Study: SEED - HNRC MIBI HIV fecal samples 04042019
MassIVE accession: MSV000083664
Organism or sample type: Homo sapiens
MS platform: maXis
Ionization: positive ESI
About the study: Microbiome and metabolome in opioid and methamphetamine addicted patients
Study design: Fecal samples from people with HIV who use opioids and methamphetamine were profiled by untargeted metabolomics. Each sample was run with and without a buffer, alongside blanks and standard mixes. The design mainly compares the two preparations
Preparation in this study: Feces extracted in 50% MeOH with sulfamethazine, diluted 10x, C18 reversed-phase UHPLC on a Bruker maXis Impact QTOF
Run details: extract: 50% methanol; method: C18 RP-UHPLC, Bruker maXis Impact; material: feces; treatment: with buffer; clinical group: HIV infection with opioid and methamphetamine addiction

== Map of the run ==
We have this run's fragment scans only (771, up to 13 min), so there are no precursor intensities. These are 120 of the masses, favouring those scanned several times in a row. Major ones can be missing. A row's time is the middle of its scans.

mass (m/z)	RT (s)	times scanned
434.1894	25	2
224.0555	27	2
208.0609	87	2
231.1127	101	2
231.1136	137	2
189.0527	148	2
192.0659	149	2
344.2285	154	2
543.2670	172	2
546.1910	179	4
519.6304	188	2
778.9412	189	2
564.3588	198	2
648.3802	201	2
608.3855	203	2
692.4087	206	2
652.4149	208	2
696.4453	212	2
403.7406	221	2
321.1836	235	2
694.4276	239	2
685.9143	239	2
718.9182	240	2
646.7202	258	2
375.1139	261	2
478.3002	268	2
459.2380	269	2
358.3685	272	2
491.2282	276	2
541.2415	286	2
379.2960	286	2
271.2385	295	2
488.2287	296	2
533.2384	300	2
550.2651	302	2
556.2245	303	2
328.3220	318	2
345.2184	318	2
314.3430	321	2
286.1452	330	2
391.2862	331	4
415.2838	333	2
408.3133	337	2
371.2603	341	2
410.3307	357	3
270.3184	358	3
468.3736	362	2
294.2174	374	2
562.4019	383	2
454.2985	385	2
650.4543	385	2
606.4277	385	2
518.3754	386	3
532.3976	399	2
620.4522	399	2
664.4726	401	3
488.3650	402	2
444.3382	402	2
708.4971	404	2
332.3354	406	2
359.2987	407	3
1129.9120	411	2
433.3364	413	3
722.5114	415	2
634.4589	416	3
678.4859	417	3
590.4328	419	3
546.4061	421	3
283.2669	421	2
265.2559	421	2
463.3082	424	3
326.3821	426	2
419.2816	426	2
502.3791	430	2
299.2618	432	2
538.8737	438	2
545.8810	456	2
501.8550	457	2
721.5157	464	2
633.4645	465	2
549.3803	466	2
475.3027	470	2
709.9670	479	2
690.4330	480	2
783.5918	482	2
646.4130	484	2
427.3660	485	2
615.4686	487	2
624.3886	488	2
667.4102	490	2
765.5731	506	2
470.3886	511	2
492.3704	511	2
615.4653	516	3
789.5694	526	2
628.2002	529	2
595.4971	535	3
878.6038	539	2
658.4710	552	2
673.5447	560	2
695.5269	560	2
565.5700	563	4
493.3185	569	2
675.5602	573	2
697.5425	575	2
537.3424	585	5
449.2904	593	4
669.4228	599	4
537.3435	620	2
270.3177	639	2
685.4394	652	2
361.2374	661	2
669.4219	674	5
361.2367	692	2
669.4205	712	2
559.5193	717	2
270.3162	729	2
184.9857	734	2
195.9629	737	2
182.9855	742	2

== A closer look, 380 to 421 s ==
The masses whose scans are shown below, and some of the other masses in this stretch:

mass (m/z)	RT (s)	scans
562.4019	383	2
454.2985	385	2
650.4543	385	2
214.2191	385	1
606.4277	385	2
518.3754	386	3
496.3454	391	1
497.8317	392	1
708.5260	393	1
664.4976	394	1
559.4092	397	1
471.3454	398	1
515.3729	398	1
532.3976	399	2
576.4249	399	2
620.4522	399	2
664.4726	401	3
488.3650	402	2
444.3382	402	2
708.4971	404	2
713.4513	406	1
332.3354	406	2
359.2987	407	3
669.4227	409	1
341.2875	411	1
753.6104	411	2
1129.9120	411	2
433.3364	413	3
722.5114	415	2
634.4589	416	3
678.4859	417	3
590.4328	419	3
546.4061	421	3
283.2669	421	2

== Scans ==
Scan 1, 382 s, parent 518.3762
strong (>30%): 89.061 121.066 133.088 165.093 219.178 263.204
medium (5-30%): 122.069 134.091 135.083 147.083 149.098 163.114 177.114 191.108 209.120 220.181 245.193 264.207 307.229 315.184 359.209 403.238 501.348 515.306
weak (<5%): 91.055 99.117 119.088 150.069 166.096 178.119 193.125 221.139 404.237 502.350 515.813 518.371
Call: Neutral losses: NH3 to 501.348. By mass alone: 121.066 C8H9O+, 89.061 C4H9O2+. Commonly read as 89.061 (polyethylene glycol unit), though other structures fit. Formula: undetermined. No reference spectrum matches.

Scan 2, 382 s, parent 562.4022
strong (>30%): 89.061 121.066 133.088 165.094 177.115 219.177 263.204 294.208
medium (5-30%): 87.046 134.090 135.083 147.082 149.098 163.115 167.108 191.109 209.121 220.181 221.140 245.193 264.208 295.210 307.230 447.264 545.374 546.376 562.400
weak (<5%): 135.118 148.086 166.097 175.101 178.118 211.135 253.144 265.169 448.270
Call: Ion formula probably C29H56NO9+. This scan alone may not settle the call. Estimated probability 0.80.
Peak formulas, by exact mass:
89.061 C4H9O2+
121.066 C8H9O+
147.082 C10H11O+
149.098 C10H13O+
167.108 C10H15O2+
211.135 C12H19O3+
221.140 C10H21O5+
294.208 C17H28NO3+
545.374 C29H53O9+ loss of NH3
562.400 precursor

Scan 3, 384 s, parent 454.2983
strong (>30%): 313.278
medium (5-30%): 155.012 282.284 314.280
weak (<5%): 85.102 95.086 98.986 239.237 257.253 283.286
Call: Ion formula probably C21H45NO7P+. This scan alone may not settle the call. Much of the strong signal is not assigned to this ion.

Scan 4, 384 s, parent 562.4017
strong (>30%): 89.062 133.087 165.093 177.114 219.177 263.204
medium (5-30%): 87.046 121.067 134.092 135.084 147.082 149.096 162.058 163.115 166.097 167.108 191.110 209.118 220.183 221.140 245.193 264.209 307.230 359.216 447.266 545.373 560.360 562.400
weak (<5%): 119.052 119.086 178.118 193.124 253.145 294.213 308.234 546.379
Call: Ion formula probably C29H56NO9+. This scan alone may not settle the call. Estimated probability 0.79.
Peak formulas, by exact mass:
119.086 C9H11+
147.082 C10H11O+
149.096 C10H13O+
167.108 C10H15O2+
209.118 C12H17O3+
221.140 C10H21O5+
263.204 C17H27O2+
307.230 C19H31O3+
545.373 C29H53O9+ loss of NH3
562.400 precursor

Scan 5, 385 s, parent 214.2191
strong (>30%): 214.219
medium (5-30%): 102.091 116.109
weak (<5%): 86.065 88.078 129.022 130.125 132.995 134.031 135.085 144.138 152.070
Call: C13H28NO+; most likely C13H27NO as [M+H]+. No structure assigned. This scan alone may not settle the call. Estimated probability 0.81.
Peak formulas, by exact mass:
102.091 C5H12NO+ loss of C8H16
116.109 C6H14NO+ loss of C7H14
144.138 C8H18NO+ loss of C5H10
214.219 precursor
Chance of each structure for C13H27NO [M+H]+:
N-octylpentanamide, CCCCCCCCNC(=O)CCCC (27%)
6-methyl-N-pentylheptanamide, CCCCCNC(=O)CCCCC(C)C (16%)
N-pentyloctanamide, CCCCCCCC(=O)NCCCCC (11%)
N-methyldodecanamide, CCCCCCCCCCCC(=O)NC (5%)
other (41%)

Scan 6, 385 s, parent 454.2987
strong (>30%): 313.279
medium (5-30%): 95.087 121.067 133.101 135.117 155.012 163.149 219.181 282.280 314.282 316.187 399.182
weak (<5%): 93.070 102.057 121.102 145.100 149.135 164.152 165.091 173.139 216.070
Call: Probably LPE 16:0, C21H44NO7P, as [M+H]+. Much of the strong signal is not assigned to this ion.

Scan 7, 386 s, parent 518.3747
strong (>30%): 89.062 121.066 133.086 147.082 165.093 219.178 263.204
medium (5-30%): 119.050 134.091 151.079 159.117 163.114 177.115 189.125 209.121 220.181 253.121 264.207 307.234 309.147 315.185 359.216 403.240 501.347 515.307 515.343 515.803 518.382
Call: The ion is C27H52NO8+. This scan alone may not settle the call.

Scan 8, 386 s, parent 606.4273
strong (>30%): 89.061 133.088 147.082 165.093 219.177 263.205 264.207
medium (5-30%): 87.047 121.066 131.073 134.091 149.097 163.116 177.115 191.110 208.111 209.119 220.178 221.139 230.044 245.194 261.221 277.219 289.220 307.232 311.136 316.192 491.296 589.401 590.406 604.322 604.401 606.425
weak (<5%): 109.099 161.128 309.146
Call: The ion is C31H60NO10+. This scan alone may not settle the call. Estimated probability 0.90.
Peak formulas, by exact mass:
89.061 C4H9O2+
121.066 C8H9O+
149.097 C10H13O+
208.111 C15H14N+
209.119 C12H17O3+
219.177 C15H23O+
221.139 C10H21O5+
230.044 C12H8NO4+
261.221 C18H29O+
277.219 C18H29O2+
311.136 C12H23O9+
316.192 C19H26NO3+
589.401 C31H57O10+ loss of NH3
606.425 precursor

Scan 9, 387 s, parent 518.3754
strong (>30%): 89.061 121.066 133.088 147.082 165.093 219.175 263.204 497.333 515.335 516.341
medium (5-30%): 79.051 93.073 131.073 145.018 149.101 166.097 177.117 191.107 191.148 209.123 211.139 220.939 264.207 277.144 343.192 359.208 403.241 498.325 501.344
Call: The ion is C27H52NO8+.

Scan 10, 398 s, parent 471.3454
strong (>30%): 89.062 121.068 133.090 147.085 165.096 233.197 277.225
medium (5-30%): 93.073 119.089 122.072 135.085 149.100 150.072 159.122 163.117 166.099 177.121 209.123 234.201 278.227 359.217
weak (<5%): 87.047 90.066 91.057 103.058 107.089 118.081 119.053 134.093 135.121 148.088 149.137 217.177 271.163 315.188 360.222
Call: Ion formula probably C30H47O4+. This scan alone may not settle the call. Much of the strong signal is not assigned to this ion.

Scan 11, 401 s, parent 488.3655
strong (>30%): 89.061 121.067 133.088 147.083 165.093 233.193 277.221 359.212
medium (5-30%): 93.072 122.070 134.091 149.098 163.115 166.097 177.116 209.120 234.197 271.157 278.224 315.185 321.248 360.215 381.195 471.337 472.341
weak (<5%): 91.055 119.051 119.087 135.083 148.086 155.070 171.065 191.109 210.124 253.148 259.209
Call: Neutral losses: NH3 to 471.337. By mass alone: 89.061 C4H9O2+. Commonly read as 89.061 (polyethylene glycol unit), though other structures fit. Formula: undetermined. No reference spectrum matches.

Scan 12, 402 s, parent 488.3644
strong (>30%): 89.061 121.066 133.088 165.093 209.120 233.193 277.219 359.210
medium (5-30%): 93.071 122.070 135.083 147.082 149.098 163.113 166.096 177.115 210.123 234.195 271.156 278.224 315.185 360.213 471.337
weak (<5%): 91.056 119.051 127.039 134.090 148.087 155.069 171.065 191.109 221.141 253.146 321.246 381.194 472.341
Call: Ion formula probably C26H50NO7+. This scan alone may not settle the call. Estimated probability 0.77.
Peak formulas, by exact mass:
93.071 C7H9+
121.066 C8H9O+
149.098 C10H13O+
163.113 C11H15O+
165.093 C10H13O2+
253.146 C14H21O4+
271.156 C14H23O5+
359.210 C18H31O7+ loss of C8H19N
471.337 C26H47O7+ loss of NH3

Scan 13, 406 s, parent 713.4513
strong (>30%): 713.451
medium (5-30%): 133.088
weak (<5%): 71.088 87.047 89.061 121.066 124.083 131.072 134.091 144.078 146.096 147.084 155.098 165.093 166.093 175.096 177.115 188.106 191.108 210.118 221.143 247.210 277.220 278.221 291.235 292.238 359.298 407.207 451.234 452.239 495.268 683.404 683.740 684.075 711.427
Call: C36H66NaO12+; most likely C36H66O12 as [M+Na]+. No structure assigned. Another ion of the same compound would help confirm this. Estimated probability 0.86.
Peak formulas, by exact mass:
89.061 C4H9O2+
121.066 C8H9O+
175.096 C8H15O4+
191.108 C12H15O2+
359.298 C24H39O2+
407.207 C20H32NaO7+
451.234 C22H36NaO8+
683.404 C34H60NaO12+ loss of C2H6
713.451 precursor

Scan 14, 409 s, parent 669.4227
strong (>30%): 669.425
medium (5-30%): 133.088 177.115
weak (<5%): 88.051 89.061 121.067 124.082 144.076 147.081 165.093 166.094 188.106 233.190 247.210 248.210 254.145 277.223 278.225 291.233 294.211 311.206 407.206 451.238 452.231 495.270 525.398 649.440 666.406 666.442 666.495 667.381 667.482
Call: The ion is C34H62NaO11+. Another ion of the same compound would help confirm this.

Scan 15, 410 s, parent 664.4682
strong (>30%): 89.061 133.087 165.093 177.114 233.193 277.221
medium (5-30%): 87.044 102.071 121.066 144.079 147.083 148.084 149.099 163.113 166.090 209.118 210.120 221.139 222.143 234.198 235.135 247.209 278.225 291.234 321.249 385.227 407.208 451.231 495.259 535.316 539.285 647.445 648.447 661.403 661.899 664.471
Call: C34H66NO11+; most likely C34H62O11 as [M+NH4]+. No structure assigned. This scan alone may not settle the call. Estimated probability 0.89.
Peak formulas, by exact mass:
87.044 C4H7O2+
89.061 C4H9O2+
121.066 C8H9O+
163.113 C11H15O+
177.114 C8H17O4+
209.118 C12H17O3+
221.139 C10H21O5+
235.135 C14H19O3+
291.234 C19H31O2+
535.316 C26H47O11+ loss of C8H19N
664.471 precursor
Chance of each structure for C34H62O11 [M+NH4]+:
Oxtoxynol-10, CC(C)(C)CC(C)(C)c1ccc(OCCOCCOCCOCCOCCOCCOCCOCCOCCOCCO)cc1 (38%)
CCCCCCCCc1ccc(OCCOCCOCCOCCOCCOCCOCCOCCOCCOCCO)cc1 (7%)
CCCCCC(C)(C)c1ccc(OCCOCCOCCOCCOCCOCCOCCOCCOCCOCCO)cc1 (3%)
other (52%)

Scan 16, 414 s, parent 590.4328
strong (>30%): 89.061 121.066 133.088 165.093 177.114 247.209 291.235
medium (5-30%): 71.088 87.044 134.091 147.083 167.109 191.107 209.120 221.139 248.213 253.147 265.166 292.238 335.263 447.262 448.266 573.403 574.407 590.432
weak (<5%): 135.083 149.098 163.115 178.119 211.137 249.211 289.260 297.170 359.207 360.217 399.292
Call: Tentatively CCCCCCCCCc1ccc(OCCOCCOCCOCCOCCOCCOCCOCCO)cc1 or a related isomer (C31H56O9, [M+NH4]+). Estimated probability 0.52.
Peak formulas, by exact mass:
87.044 C4H7O2+
121.066 C8H9O+
165.093 C10H13O2+
167.109 C10H15O2+
191.107 C12H15O2+
265.166 C12H25O6+
291.235 C19H31O2+
359.207 C18H31O7+
447.262 C22H39O9+ loss of C9H21N
573.403 C31H57O9+ loss of NH3
590.432 precursor
Chance of each structure for C31H56O9 [M+NH4]+:
CCCCCCC(C)(C)c1ccc(OCCOCCOCCOCCOCCOCCOCCOCCO)cc1 (19%)
CCCCCCCCCc1ccc(OCCOCCOCCOCCOCCOCCOCCOCCO)cc1 (19%)
other (62%)

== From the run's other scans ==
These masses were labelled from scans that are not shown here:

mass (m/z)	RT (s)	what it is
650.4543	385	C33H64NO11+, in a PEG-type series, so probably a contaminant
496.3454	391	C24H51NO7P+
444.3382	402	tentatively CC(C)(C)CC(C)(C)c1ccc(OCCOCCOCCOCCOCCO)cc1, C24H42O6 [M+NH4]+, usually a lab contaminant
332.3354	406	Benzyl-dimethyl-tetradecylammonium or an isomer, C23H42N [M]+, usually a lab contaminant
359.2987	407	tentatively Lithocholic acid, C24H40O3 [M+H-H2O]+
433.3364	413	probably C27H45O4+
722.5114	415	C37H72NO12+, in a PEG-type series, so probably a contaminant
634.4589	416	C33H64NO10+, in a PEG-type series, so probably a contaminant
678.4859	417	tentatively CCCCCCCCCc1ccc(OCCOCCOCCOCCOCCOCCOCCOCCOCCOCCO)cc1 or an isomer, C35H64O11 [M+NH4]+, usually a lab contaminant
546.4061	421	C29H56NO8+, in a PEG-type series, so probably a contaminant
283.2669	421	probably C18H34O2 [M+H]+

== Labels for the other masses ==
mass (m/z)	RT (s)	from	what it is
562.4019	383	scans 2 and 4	tentatively C29H56NO9+, in a PEG-type series, so probably a contaminant
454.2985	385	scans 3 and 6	likely LPE 16:0, C21H44NO7P [M+H]+ (the spectrum may be mixed)
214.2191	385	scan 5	probably C13H27NO [M+H]+
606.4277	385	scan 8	probably C31H60NO10+, in a PEG-type series, so probably a contaminant
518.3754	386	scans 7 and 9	probably C27H52NO8+, in a PEG-type series, so probably a contaminant
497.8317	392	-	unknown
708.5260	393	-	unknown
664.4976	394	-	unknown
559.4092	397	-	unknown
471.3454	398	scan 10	tentatively C30H47O4+ (the spectrum may be mixed)
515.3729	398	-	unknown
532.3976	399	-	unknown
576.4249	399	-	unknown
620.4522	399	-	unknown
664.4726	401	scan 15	probably C34H62O11 [M+NH4]+
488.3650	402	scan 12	tentatively C26H50NO7+
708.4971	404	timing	probably [M+NH4]+ of the molecule that gives 713.4513 (C36H66O12)
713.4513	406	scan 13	probably C36H66O12 [M+Na]+
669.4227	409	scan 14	probably C34H62NaO11+
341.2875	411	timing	probably [M+H-2H2O]+ of the molecule that gives 359.2987 (tentatively Lithocholic acid)
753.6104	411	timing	probably [2M+H]+ of the molecule that gives 359.2987 (tentatively Lithocholic acid)
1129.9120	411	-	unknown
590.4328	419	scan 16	tentatively CCCCCCCCCc1ccc(OCCOCCOCCOCCOCCOCCOCCOCCO)cc1 or an isomer, C31H56O9 [M+NH4]+, usually a lab contaminant

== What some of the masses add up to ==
- At 406 s, 2 masses probably come from one molecule, C36H66O12: 713.4513 [M+Na]+ and 708.4971 [M+NH4]+.
- At 407 s, 3 masses probably come from one molecule, tentatively Lithocholic acid (C24H40O3): 359.2987 [M+H-H2O]+, 341.2875 [M+H-2H2O]+ and 753.6104 [2M+H]+.